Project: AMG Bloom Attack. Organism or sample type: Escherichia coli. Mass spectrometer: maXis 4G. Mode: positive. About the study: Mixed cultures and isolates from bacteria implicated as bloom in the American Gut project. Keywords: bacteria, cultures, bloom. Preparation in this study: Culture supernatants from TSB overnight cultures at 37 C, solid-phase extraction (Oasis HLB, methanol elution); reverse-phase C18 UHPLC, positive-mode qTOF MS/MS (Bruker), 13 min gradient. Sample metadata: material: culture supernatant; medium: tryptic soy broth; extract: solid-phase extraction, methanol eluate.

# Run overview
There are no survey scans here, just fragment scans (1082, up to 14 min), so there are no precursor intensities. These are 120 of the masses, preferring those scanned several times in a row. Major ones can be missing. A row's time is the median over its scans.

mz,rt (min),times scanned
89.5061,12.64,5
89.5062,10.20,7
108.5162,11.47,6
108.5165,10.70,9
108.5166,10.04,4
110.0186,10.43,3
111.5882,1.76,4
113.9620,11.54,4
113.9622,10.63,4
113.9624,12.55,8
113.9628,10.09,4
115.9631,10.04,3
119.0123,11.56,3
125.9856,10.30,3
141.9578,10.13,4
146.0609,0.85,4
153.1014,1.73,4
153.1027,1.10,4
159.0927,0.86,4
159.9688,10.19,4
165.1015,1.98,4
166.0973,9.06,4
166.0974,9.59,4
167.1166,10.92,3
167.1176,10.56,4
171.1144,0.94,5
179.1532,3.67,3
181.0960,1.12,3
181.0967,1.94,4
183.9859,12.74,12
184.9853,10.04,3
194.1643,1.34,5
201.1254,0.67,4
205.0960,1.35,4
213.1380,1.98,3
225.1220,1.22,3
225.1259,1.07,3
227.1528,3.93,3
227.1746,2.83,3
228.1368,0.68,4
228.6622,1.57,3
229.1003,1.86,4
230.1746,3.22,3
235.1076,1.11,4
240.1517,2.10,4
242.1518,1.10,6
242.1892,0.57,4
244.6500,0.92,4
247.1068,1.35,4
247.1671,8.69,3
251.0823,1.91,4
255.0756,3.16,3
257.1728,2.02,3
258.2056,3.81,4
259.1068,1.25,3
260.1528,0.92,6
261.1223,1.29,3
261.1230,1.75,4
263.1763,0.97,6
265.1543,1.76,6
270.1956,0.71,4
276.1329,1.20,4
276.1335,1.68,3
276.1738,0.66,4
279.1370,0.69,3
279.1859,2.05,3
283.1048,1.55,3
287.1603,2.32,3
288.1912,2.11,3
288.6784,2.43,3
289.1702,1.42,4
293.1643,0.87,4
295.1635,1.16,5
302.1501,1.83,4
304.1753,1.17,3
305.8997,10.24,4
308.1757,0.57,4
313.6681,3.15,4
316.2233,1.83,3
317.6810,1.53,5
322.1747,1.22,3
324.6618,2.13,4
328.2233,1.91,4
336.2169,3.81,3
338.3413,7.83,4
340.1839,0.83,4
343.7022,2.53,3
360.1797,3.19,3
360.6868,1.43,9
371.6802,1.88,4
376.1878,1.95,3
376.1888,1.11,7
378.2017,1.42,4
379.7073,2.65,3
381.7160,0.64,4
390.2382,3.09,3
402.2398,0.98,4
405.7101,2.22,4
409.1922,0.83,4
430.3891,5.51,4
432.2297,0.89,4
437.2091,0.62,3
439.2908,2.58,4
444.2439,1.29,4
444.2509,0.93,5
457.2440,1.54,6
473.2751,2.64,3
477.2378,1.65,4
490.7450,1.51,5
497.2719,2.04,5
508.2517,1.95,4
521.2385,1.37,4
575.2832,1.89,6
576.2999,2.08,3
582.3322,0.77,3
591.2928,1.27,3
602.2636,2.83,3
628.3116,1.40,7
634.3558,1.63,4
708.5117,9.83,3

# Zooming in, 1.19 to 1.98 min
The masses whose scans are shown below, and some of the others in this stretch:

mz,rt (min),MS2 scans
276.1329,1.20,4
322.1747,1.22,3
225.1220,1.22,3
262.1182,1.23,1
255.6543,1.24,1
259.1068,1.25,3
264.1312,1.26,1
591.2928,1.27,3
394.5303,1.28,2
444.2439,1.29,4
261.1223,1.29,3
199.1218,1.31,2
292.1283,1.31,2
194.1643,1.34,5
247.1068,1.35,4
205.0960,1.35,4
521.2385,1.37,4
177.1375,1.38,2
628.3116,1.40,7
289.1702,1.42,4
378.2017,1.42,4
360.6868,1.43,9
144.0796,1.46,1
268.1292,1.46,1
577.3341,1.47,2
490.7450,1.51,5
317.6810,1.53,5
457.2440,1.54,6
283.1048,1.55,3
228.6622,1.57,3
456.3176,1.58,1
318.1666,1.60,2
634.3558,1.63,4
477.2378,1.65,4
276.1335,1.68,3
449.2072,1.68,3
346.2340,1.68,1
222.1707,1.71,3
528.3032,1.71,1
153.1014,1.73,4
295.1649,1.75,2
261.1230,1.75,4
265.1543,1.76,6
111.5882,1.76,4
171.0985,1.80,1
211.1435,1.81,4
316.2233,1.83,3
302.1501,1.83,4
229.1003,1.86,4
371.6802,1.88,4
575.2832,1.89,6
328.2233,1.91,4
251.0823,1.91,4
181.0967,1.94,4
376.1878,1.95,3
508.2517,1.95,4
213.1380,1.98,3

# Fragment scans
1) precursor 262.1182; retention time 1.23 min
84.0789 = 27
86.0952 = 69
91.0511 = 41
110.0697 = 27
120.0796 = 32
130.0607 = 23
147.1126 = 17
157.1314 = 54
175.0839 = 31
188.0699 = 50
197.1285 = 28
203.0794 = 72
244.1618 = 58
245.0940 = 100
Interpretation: Ion formula probably C13H16N3O3+. Estimated probability 0.78.
Peaks: 203.0794 C11H11N2O2+ (C2H5NO lost); 188.0699 C11H10NO2+ (C2H6N2O lost); 175.0839 C10H11N2O+ (C3H5NO2 lost); 130.0607 C4H8N3O2+; 120.0796 C8H10N+; 110.0697 C5H8N3+; 91.0511 C2H7N2O2+; 86.0952 C5H12N+; 84.0789 C5H10N+

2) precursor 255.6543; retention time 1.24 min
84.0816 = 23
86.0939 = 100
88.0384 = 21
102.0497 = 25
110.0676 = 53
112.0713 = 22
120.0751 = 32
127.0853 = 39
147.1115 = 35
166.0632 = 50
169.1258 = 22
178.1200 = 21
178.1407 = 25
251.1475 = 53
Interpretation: No confident match or formula.

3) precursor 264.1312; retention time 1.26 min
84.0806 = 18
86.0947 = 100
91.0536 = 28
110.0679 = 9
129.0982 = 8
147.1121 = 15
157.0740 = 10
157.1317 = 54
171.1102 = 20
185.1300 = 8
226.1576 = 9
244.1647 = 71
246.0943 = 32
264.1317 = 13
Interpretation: Likely formula C11H19N3O3 ([M+Na]+, ion C11H19N3NaO3+). Estimated probability 0.89. Class: Carboxylic acids and derivatives. This ion alone may not settle the call.
Peaks: 264.1317 precursor; 157.1317 C8H17N2O+; 110.0679 C3H9N3Na+; 91.0536 C7H7+; 86.0947 C5H12N+; 84.0806 C5H10N+

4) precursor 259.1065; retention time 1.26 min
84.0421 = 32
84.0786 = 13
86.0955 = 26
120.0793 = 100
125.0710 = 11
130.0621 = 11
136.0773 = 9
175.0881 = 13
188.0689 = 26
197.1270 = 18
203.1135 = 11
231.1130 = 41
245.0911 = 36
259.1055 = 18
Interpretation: Ion formula probably C14H15N2O3+. Estimated probability 0.64.
Peaks: 259.1055 precursor; 245.0911 C13H13N2O3+ (CH2 lost); 231.1130 C13H15N2O2+ (CO lost); 188.0689 C11H10NO2+ (C3H5NO lost); 125.0710 C6H9N2O+; 120.0793 C8H10N+; 84.0786 C5H10N+

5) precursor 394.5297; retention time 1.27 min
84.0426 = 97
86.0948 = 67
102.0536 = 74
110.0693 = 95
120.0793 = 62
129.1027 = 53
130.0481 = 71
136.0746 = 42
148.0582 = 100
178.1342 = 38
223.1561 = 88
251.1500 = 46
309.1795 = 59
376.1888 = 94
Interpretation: Fragments with one fitting formula: 129.1027 C6H13N2O+, 102.0536 C4H8NO2+, 86.0948 C5H12N+.

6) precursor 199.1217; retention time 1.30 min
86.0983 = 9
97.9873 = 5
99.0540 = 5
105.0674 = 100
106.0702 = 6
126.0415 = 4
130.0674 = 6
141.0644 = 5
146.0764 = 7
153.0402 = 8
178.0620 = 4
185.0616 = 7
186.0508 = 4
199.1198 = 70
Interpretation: Composition C13H15N2+; not identified further. A better scan would help confirm this. Much of the strong signal is not assigned to this ion.

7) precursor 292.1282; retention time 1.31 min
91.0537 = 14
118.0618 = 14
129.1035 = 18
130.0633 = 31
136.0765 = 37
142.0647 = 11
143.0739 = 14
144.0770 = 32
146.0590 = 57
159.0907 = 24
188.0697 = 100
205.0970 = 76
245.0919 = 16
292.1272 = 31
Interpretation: [M+H]+ of C14H17N3O4; probably NC(CO)C(=O)NC(Cc1c[nH]c2ccccc12)C(=O)O or a near isomer. Estimated probability 0.72.
Peaks: 292.1272 precursor; 245.0919 C13H13N2O3+ (CH5NO lost); 205.0970 C11H13N2O2+ (C3H5NO2 lost); 188.0697 C11H10NO2+; 159.0907 C10H11N2+; 146.0590 C9H8NO+; 142.0647 C10H8N+; 130.0633 C9H8N+; 91.0537 C7H7+

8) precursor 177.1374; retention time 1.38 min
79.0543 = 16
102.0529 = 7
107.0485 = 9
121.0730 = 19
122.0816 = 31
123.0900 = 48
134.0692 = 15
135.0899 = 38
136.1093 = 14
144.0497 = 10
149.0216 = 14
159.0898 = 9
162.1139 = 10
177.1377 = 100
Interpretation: Likely formula C11H16N2 ([M+H]+, ion C11H17N2+). A better scan would help confirm this. Estimated probability 0.87.
Peaks: 177.1377 precursor; 135.0899 C8H11N2+ (C3H6 lost); 123.0900 C7H11N2+ (C4H6 lost); 79.0543 C6H7+ (C5H10N2 lost)

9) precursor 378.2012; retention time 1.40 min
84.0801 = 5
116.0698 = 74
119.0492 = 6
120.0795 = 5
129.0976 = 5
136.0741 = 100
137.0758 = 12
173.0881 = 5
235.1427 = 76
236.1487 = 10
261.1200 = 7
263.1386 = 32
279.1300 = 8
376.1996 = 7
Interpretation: Tentatively Tyr-Val-Pro, CC(C)C(NC(=O)C(N)Cc1ccc(O)cc1)C(=O)N1CCCC1C(=O)O or a related isomer (C19H27N3O5, [M+H]+). Estimated probability 0.68. Class: Carboxylic acids and derivatives.
Peaks: 279.1300 C14H19N2O4+ (C5H9NO lost); 263.1386 C14H19N2O3+; 261.1200 C14H17N2O3+; 235.1427 C13H19N2O2+; 136.0741 C8H10NO+; 120.0795 C8H10N+; 119.0492 C8H7O+; 116.0698 C5H10NO2+; 84.0801 C5H10N+

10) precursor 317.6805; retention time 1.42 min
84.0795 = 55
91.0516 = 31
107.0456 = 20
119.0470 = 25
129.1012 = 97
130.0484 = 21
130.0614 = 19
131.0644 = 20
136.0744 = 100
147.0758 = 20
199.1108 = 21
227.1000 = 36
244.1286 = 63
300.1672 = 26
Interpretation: Fragments with one fitting formula: 84.0795 C5H10N+.

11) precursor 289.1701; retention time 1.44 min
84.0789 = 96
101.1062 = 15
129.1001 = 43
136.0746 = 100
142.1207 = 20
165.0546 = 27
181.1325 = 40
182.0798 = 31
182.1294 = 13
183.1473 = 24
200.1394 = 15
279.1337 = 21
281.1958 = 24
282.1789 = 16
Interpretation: Fragments with one fitting formula: 101.1062 C5H13N2+, 84.0789 C5H10N+.

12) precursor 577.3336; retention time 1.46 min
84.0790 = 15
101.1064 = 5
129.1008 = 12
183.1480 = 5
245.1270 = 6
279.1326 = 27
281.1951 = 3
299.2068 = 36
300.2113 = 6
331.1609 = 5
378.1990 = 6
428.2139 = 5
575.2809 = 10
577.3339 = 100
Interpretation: Likely formula C28H44N6O7 ([M+H]+, ion C28H45N6O7+). Estimated probability 0.80.
Peaks: 577.3339 precursor; 245.1270 C14H17N2O2+; 183.1480 C10H19N2O+; 129.1008 C6H13N2O+; 101.1064 C5H13N2+; 84.0790 C5H10N+

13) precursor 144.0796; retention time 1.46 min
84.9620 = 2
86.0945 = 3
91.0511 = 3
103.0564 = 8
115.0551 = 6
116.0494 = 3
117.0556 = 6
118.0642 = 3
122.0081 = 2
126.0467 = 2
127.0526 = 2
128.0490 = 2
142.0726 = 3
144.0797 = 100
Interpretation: Composition C10H10N+; not identified further. A better scan would help confirm this.

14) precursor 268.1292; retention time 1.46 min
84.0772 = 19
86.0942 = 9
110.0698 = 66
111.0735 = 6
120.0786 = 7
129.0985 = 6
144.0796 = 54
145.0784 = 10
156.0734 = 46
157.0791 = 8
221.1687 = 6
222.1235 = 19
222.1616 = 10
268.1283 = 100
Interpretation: Likely formula C12H17N3O4 ([M+H]+, ion C12H18N3O4+). Estimated probability 0.78. Class: Carboxylic acids and derivatives. A better scan would help confirm this.
Peaks: 268.1283 precursor; 222.1235 C11H16N3O2+ (CH2O2 lost); 144.0796 C10H10N+; 120.0786 C8H10N+; 110.0698 C5H8N3+; 86.0942 C5H12N+

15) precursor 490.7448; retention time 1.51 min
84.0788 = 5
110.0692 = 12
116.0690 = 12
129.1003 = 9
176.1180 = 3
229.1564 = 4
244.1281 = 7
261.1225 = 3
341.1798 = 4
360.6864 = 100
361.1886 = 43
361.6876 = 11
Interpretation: Fragments with one fitting formula: 116.0690 C5H10NO2+, 84.0788 C5H10N+.

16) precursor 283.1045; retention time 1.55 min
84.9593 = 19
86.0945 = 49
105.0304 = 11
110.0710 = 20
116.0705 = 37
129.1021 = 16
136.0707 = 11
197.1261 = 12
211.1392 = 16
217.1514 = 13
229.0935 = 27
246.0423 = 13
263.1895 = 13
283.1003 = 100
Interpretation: Tentatively cyclo(tyrosyl-prolyl), O=C1NC(Cc2ccc(O)cc2)C(=O)N2CCCC12 or a related isomer (C14H16N2O3, [M+Na]+). This ion alone may not settle the call. Estimated probability 0.60.
Peaks: 283.1003 precursor; 136.0707 C6H11NNaO+; 129.1021 C6H13N2O+; 116.0705 C5H10NO2+; 105.0304 C5H6NaO+; 86.0945 C5H12N+

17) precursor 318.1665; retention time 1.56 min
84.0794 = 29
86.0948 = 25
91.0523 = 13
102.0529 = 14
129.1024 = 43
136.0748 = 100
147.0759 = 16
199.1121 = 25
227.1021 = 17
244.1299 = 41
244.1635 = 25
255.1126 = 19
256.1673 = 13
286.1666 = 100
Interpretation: Ion formula probably C13H24N3O6+. The call may need more than this one scan. Estimated probability 0.71.
Ranked candidates for C13H23N3O6 [M+H]+: Leu-Asp-Ala, CC(C)CC(N)C(=O)NC(CC(=O)O)C(=O)NC(C)C(=O)O, p=0.09; Ile-Asp-Ala, CCC(C)C(N)C(=O)NC(CC(=O)O)C(=O)NC(C)C(=O)O, p=0.05; other, p=0.86
Peaks: 244.1635 C11H22N3O3+ (C2H2O3 lost); 227.1021 C10H15N2O4+ (C3H9NO2 lost); 147.0759 C5H11N2O3+; 136.0748 C8H10NO+; 129.1024 C6H13N2O+; 102.0529 C4H8NO2+; 91.0523 C7H7+; 86.0948 C5H12N+; 84.0794 C5H10N+

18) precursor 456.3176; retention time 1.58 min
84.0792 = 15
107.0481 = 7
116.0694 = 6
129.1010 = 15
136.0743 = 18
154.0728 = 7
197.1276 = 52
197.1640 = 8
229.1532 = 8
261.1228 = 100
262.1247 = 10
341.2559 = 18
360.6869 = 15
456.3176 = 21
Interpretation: Likely formula C22H41N5O5 ([M+H]+, ion C22H42N5O5+).

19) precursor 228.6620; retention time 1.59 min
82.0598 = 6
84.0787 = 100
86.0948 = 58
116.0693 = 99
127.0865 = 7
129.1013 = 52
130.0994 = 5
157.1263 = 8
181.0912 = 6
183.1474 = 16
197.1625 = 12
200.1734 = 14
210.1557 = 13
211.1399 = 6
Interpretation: Not annotated.

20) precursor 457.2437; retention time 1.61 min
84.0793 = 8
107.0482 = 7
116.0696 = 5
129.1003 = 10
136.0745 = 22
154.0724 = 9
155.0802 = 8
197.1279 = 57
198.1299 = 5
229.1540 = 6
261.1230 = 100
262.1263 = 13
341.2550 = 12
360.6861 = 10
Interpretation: Tentatively Mabetailiamide, CC(C)C1NC(=O)C2CCCN2C(=O)C(Cc2ccc(O)cc2)NC(=O)C2CCCN2C1=O or a related isomer (C24H32N4O5, [M+H]+). Estimated probability 0.57. Class: Carboxylic acids and derivatives.
Peaks: 341.2550 C22H33N2O+; 229.1540 C11H21N2O3+; 197.1279 C10H17N2O2+; 155.0802 C7H11N2O2+; 136.0745 C8H10NO+; 129.1003 C6H13N2O+; 116.0696 C5H10NO2+; 107.0482 C7H7O+; 84.0793 C5H10N+

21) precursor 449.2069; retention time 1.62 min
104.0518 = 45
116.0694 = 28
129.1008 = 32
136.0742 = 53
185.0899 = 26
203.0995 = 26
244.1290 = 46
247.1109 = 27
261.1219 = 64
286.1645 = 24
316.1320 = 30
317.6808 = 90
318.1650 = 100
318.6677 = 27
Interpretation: Ion formula probably C18H33N4O7S+. A better scan would help confirm this. Estimated probability 0.73.
Ranked candidates for C18H32N4O7S [M+H]+: CSCCC(NC(=O)C(NC(=O)C(N)C(C)O)C(C)O)C(=O)N1CCCC1C(=O)O, p=0.24; other, p=0.76
Peaks: 318.1650 C13H24N3O6+; 316.1320 C13H22N3O4S+; 286.1645 C14H24NO5+; 203.0995 C8H15N2O4+; 185.0899 C8H13N2O3+; 136.0742 C8H10NO+; 129.1008 C6H13N2O+; 116.0694 C5H10NO2+; 104.0518 C4H10NS+

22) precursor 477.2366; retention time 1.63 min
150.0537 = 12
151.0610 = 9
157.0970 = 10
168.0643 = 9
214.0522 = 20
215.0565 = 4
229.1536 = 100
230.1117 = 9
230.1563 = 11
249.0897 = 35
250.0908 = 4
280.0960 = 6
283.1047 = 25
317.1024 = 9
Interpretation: Likely formula C20H36N4O7S ([M+H]+, ion C20H37N4O7S+). Estimated probability 0.75.
Peaks: 317.1024 C14H21O6S+; 283.1047 C8H19N4O5S+; 280.0960 C9H18N3O5S+; 230.1117 C9H16N3O4+; 229.1536 C11H21N2O3+; 214.0522 C9H12NO3S+; 168.0643 C8H10NO3+; 157.0970 C7H13N2O2+; 151.0610 C6H7N4O+; 150.0537 C8H8NO2+

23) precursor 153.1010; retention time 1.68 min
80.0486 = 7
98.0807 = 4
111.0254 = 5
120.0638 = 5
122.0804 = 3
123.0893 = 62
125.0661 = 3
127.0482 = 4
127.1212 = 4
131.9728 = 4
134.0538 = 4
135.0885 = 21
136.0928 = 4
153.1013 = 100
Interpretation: Likely formula C8H12N2O ([M+H]+, ion C8H13N2O+). A better scan would help confirm this. Estimated probability 0.80.
Peaks: 153.1013 precursor; 123.0893 C7H11N2+ (CH2O lost); 80.0486 C5H6N+ (C3H7NO lost)

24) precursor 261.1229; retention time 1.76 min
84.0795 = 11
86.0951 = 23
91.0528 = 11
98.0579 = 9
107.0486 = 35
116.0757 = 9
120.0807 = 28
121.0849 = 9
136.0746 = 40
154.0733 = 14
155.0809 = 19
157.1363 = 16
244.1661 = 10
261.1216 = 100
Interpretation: [M+H]+ of C14H16N2O3; probably cyclo(tyrosyl-prolyl), O=C1NC(Cc2ccc(O)cc2)C(=O)N2CCCC12 or a near isomer. Estimated probability 0.79.
Peaks: 261.1216 precursor; 155.0809 C7H11N2O2+; 136.0746 C8H10NO+; 120.0807 C8H10N+; 107.0486 C7H7O+; 98.0579 C5H8NO+; 91.0528 C7H7+; 86.0951 C5H12N+; 84.0795 C5H10N+

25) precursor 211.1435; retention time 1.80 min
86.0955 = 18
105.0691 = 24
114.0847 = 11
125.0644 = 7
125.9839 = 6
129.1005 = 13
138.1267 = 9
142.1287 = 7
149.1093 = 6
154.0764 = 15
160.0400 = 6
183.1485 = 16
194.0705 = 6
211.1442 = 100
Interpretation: Ion formula probably C11H19N2O2+.

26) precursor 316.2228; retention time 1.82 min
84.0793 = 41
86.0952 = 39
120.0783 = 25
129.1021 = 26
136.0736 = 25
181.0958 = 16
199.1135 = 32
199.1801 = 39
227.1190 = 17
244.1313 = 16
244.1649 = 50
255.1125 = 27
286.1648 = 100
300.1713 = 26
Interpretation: Likely formula C15H29N3O4 ([M+H]+, ion C15H30N3O4+). Estimated probability 0.96.
Peaks: 244.1649 C11H22N3O3+ (C4H8O lost); 199.1801 C11H23N2O+; 136.0736 C8H10NO+; 129.1021 C6H13N2O+; 120.0783 C8H10N+; 86.0952 C5H12N+; 84.0793 C5H10N+

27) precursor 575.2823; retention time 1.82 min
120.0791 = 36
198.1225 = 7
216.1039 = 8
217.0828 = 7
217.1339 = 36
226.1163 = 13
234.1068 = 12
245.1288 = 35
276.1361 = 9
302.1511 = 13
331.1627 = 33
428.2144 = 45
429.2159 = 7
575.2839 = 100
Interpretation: [M+H]+ of C27H38N6O8; probably NC(=O)CCC(NC(=O)C1CCCN1C(=O)C1CCCN1C(=O)C(N)Cc1ccccc1)C(=O)NC(CO)C(=O)O or a near isomer. Estimated probability 0.74.
Peaks: 575.2839 precursor; 331.1627 C18H23N2O4+; 276.1361 C19H18NO+; 234.1068 C8H16N3O5+; 226.1163 C10H16N3O3+; 217.1339 C13H17N2O+; 198.1225 C9H16N3O2+; 120.0791 C8H10N+

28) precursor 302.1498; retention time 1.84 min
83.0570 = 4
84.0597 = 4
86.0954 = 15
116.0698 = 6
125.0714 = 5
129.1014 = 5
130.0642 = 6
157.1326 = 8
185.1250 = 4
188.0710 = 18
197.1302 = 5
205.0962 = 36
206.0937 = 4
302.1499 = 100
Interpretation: Likely formula C16H19N3O3 ([M+H]+, ion C16H20N3O3+). Estimated probability 0.76.
Ranked candidates for C16H19N3O3 [M+H]+: prolyltryptophan, O=C(O)C(Cc1c[nH]c2ccccc12)NC(=O)C1CCCN1, p=0.21; other, p=0.79
Peaks: 302.1499 precursor; 206.0937 C15H12N+; 205.0962 C11H13N2O2+ (C5H7NO lost); 197.1302 C15H17+; 188.0710 C11H10NO2+; 130.0642 C9H8N+; 129.1014 C6H13N2O+; 125.0714 C6H9N2O+; 116.0698 C5H10NO2+; 86.0954 C5H12N+

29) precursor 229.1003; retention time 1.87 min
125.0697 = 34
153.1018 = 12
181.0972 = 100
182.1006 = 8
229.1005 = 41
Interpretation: Tentatively cyclo(methionylpropyl), CSCCC1NC(=O)C2CCCN2C1=O or a related isomer (C10H16N2O2S, [M+H]+). Estimated probability 0.60.
Peaks: 229.1005 precursor; 181.0972 C9H13N2O2+ (CH4S lost); 153.1018 C8H13N2O+ (C2H4OS lost); 125.0697 C6H9N2O+

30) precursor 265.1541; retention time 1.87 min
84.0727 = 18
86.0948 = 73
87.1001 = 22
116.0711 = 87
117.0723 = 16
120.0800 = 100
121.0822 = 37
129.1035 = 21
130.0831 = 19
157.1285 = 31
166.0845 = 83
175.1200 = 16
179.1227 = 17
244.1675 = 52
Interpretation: Composition C14H21N2O3+; not identified further. A better scan would help confirm this.

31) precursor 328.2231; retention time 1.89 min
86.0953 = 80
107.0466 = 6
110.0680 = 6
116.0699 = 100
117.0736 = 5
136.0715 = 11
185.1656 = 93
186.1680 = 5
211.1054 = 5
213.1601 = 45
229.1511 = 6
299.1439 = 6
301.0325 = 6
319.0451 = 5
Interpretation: Likely formula C16H29N3O4 ([M+H]+, ion C16H30N3O4+). Estimated probability 0.96. Class: Carboxylic acids and derivatives.
Ranked candidates for C16H29N3O4 [M+H]+: Val-Leu-Pro, CC(C)CC(NC(=O)C(N)C(C)C)C(=O)N1CCCC1C(=O)O, p=0.29; Val-Ile-Pro, CCC(C)C(NC(=O)C(N)C(C)C)C(=O)N1CCCC1C(=O)O, p=0.14; Ile-Val-Pro, CCC(C)C(N)C(=O)NC(C(=O)N1CCCC1C(=O)O)C(C)C, p=0.06; Leu-Val-Pro, CC(C)CC(N)C(=O)NC(C(=O)N1CCCC1C(=O)O)C(C)C, p=0.05; other, p=0.46
Peaks: 229.1511 C11H21N2O3+ (C5H9NO lost); 213.1601 C11H21N2O2+; 211.1054 C10H15N2O3+; 136.0715 C3H10N3O3+; 116.0699 C5H10NO2+; 86.0953 C5H12N+

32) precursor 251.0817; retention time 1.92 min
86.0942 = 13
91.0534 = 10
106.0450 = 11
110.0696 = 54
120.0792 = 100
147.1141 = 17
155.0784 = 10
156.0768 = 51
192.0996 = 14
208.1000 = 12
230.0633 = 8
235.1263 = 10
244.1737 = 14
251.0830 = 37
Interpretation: Elutes with scan 29, and the two masses fit one molecule, C10H16N2O2S, as [M+H]+ there and [M+Na]+ here. Without that clue: Fragments with one fitting formula: 86.0942 C5H12N+.

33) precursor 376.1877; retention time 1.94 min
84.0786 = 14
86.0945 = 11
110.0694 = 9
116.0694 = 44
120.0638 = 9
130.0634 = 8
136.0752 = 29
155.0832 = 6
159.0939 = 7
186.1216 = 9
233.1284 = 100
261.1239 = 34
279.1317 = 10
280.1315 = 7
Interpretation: Tentatively Pro-Tyr-Pro, O=C(NC(Cc1ccc(O)cc1)C(=O)N1CCCC1C(=O)O)C1CCCN1 or a related isomer (C19H25N3O5, [M+H]+). Estimated probability 0.54.
Peaks: 280.1315 C18H18NO2+; 279.1317 C14H19N2O4+ (C5H7NO lost); 186.1216 C8H16N3O2+; 155.0832 C12H11+; 136.0752 C8H10NO+; 130.0634 C9H8N+; 120.0638 C4H10NO3+; 116.0694 C5H10NO2+; 110.0694 C5H8N3+; 86.0945 C5H12N+; 84.0786 C5H10N+

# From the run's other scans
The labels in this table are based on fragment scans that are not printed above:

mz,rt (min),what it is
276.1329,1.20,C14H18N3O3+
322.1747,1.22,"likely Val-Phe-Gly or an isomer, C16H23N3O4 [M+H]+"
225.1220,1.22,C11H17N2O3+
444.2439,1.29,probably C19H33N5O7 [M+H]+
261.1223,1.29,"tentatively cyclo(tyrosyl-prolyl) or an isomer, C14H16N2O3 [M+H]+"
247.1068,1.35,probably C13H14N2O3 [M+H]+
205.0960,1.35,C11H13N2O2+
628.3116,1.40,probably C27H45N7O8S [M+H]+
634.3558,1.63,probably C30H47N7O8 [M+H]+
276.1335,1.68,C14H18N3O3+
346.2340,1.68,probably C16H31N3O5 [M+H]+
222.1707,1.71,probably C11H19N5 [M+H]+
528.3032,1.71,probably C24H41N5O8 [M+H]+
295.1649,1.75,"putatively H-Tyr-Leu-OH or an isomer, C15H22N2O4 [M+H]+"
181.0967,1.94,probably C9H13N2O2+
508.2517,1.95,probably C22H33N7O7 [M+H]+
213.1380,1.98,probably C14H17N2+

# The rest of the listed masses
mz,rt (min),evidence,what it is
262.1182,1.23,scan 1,tentatively C13H16N3O3+
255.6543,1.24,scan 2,not assigned
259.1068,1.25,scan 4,tentatively C14H15N2O3+
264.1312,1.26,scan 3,probably C11H19N3O3 [M+Na]+
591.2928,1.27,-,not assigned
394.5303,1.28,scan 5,not assigned
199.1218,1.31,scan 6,probably C13H15N2+ (the spectrum may be mixed)
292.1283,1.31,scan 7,"likely NC(CO)C(=O)NC(Cc1c[nH]c2ccccc12)C(=O)O or an isomer, C14H17N3O4 [M+H]+"
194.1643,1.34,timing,probably [M+NH4]+ of the molecule that gives 177.1375 (C11H16N2)
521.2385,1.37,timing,probably [2M+H]+ of the molecule that gives 261.1223 (tentatively cyclo(tyrosyl-prolyl) or an isomer)
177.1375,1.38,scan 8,probably C11H16N2 [M+H]+
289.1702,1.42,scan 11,not assigned
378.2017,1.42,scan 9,"tentatively Tyr-Val-Pro or an isomer, C19H27N3O5 [M+H]+"
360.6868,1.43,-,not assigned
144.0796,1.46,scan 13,probably C10H10N+
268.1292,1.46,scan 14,probably C12H17N3O4 [M+H]+
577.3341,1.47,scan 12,probably C28H44N6O7 [M+H]+
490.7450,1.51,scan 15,not assigned
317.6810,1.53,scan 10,not assigned
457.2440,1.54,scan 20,"tentatively Mabetailiamide or an isomer, C24H32N4O5 [M+H]+"
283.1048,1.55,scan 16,"tentatively cyclo(tyrosyl-prolyl) or an isomer, C14H16N2O3 [M+Na]+"
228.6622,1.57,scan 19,not assigned
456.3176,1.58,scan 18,probably C22H41N5O5 [M+H]+
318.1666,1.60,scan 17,tentatively C13H24N3O6+
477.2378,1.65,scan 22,probably C20H36N4O7S [M+H]+
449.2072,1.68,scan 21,tentatively C18H33N4O7S+
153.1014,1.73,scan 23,probably C8H12N2O [M+H]+
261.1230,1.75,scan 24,"likely cyclo(tyrosyl-prolyl) or an isomer, C14H16N2O3 [M+H]+"
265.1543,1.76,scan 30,probably C14H21N2O3+
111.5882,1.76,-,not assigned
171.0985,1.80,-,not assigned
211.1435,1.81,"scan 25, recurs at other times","tentatively C11H19N2O2+ (perhaps background, or a peak's tail)"
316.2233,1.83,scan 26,probably C15H29N3O4 [M+H]+
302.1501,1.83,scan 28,probably C16H19N3O3 [M+H]+
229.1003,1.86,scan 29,"tentatively cyclo(methionylpropyl) or an isomer, C10H16N2O2S [M+H]+"
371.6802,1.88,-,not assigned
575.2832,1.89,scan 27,"likely NC(=O)CCC(NC(=O)C1CCCN1C(=O)C1CCCN1C(=O)C(N)Cc1ccccc1)C(=O)NC(CO)C(=O)O or an isomer, C27H38N6O8 [M+H]+"
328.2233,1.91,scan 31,probably C16H29N3O4 [M+H]+
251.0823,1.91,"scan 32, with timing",probably [M+Na]+ of the molecule that gives 229.1003 (tentatively cyclo(methionylpropyl) or an isomer)
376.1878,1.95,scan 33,"tentatively Pro-Tyr-Pro or an isomer, C19H25N3O5 [M+H]+"

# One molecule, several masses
- At 1.29 min, 2 masses probably come from one molecule, tentatively cyclo(tyrosyl-prolyl) or an isomer (C14H16N2O3): 261.1223 [M+H]+ and 521.2385 [2M+H]+.
- At 1.38 min, 2 masses probably come from one molecule, C11H16N2: 177.1375 [M+H]+ and 194.1643 [M+NH4]+.
- At 1.86 min, 2 masses probably come from one molecule, tentatively cyclo(methionylpropyl) or an isomer (C10H16N2O2S): 229.1003 [M+H]+ and 251.0823 [M+Na]+.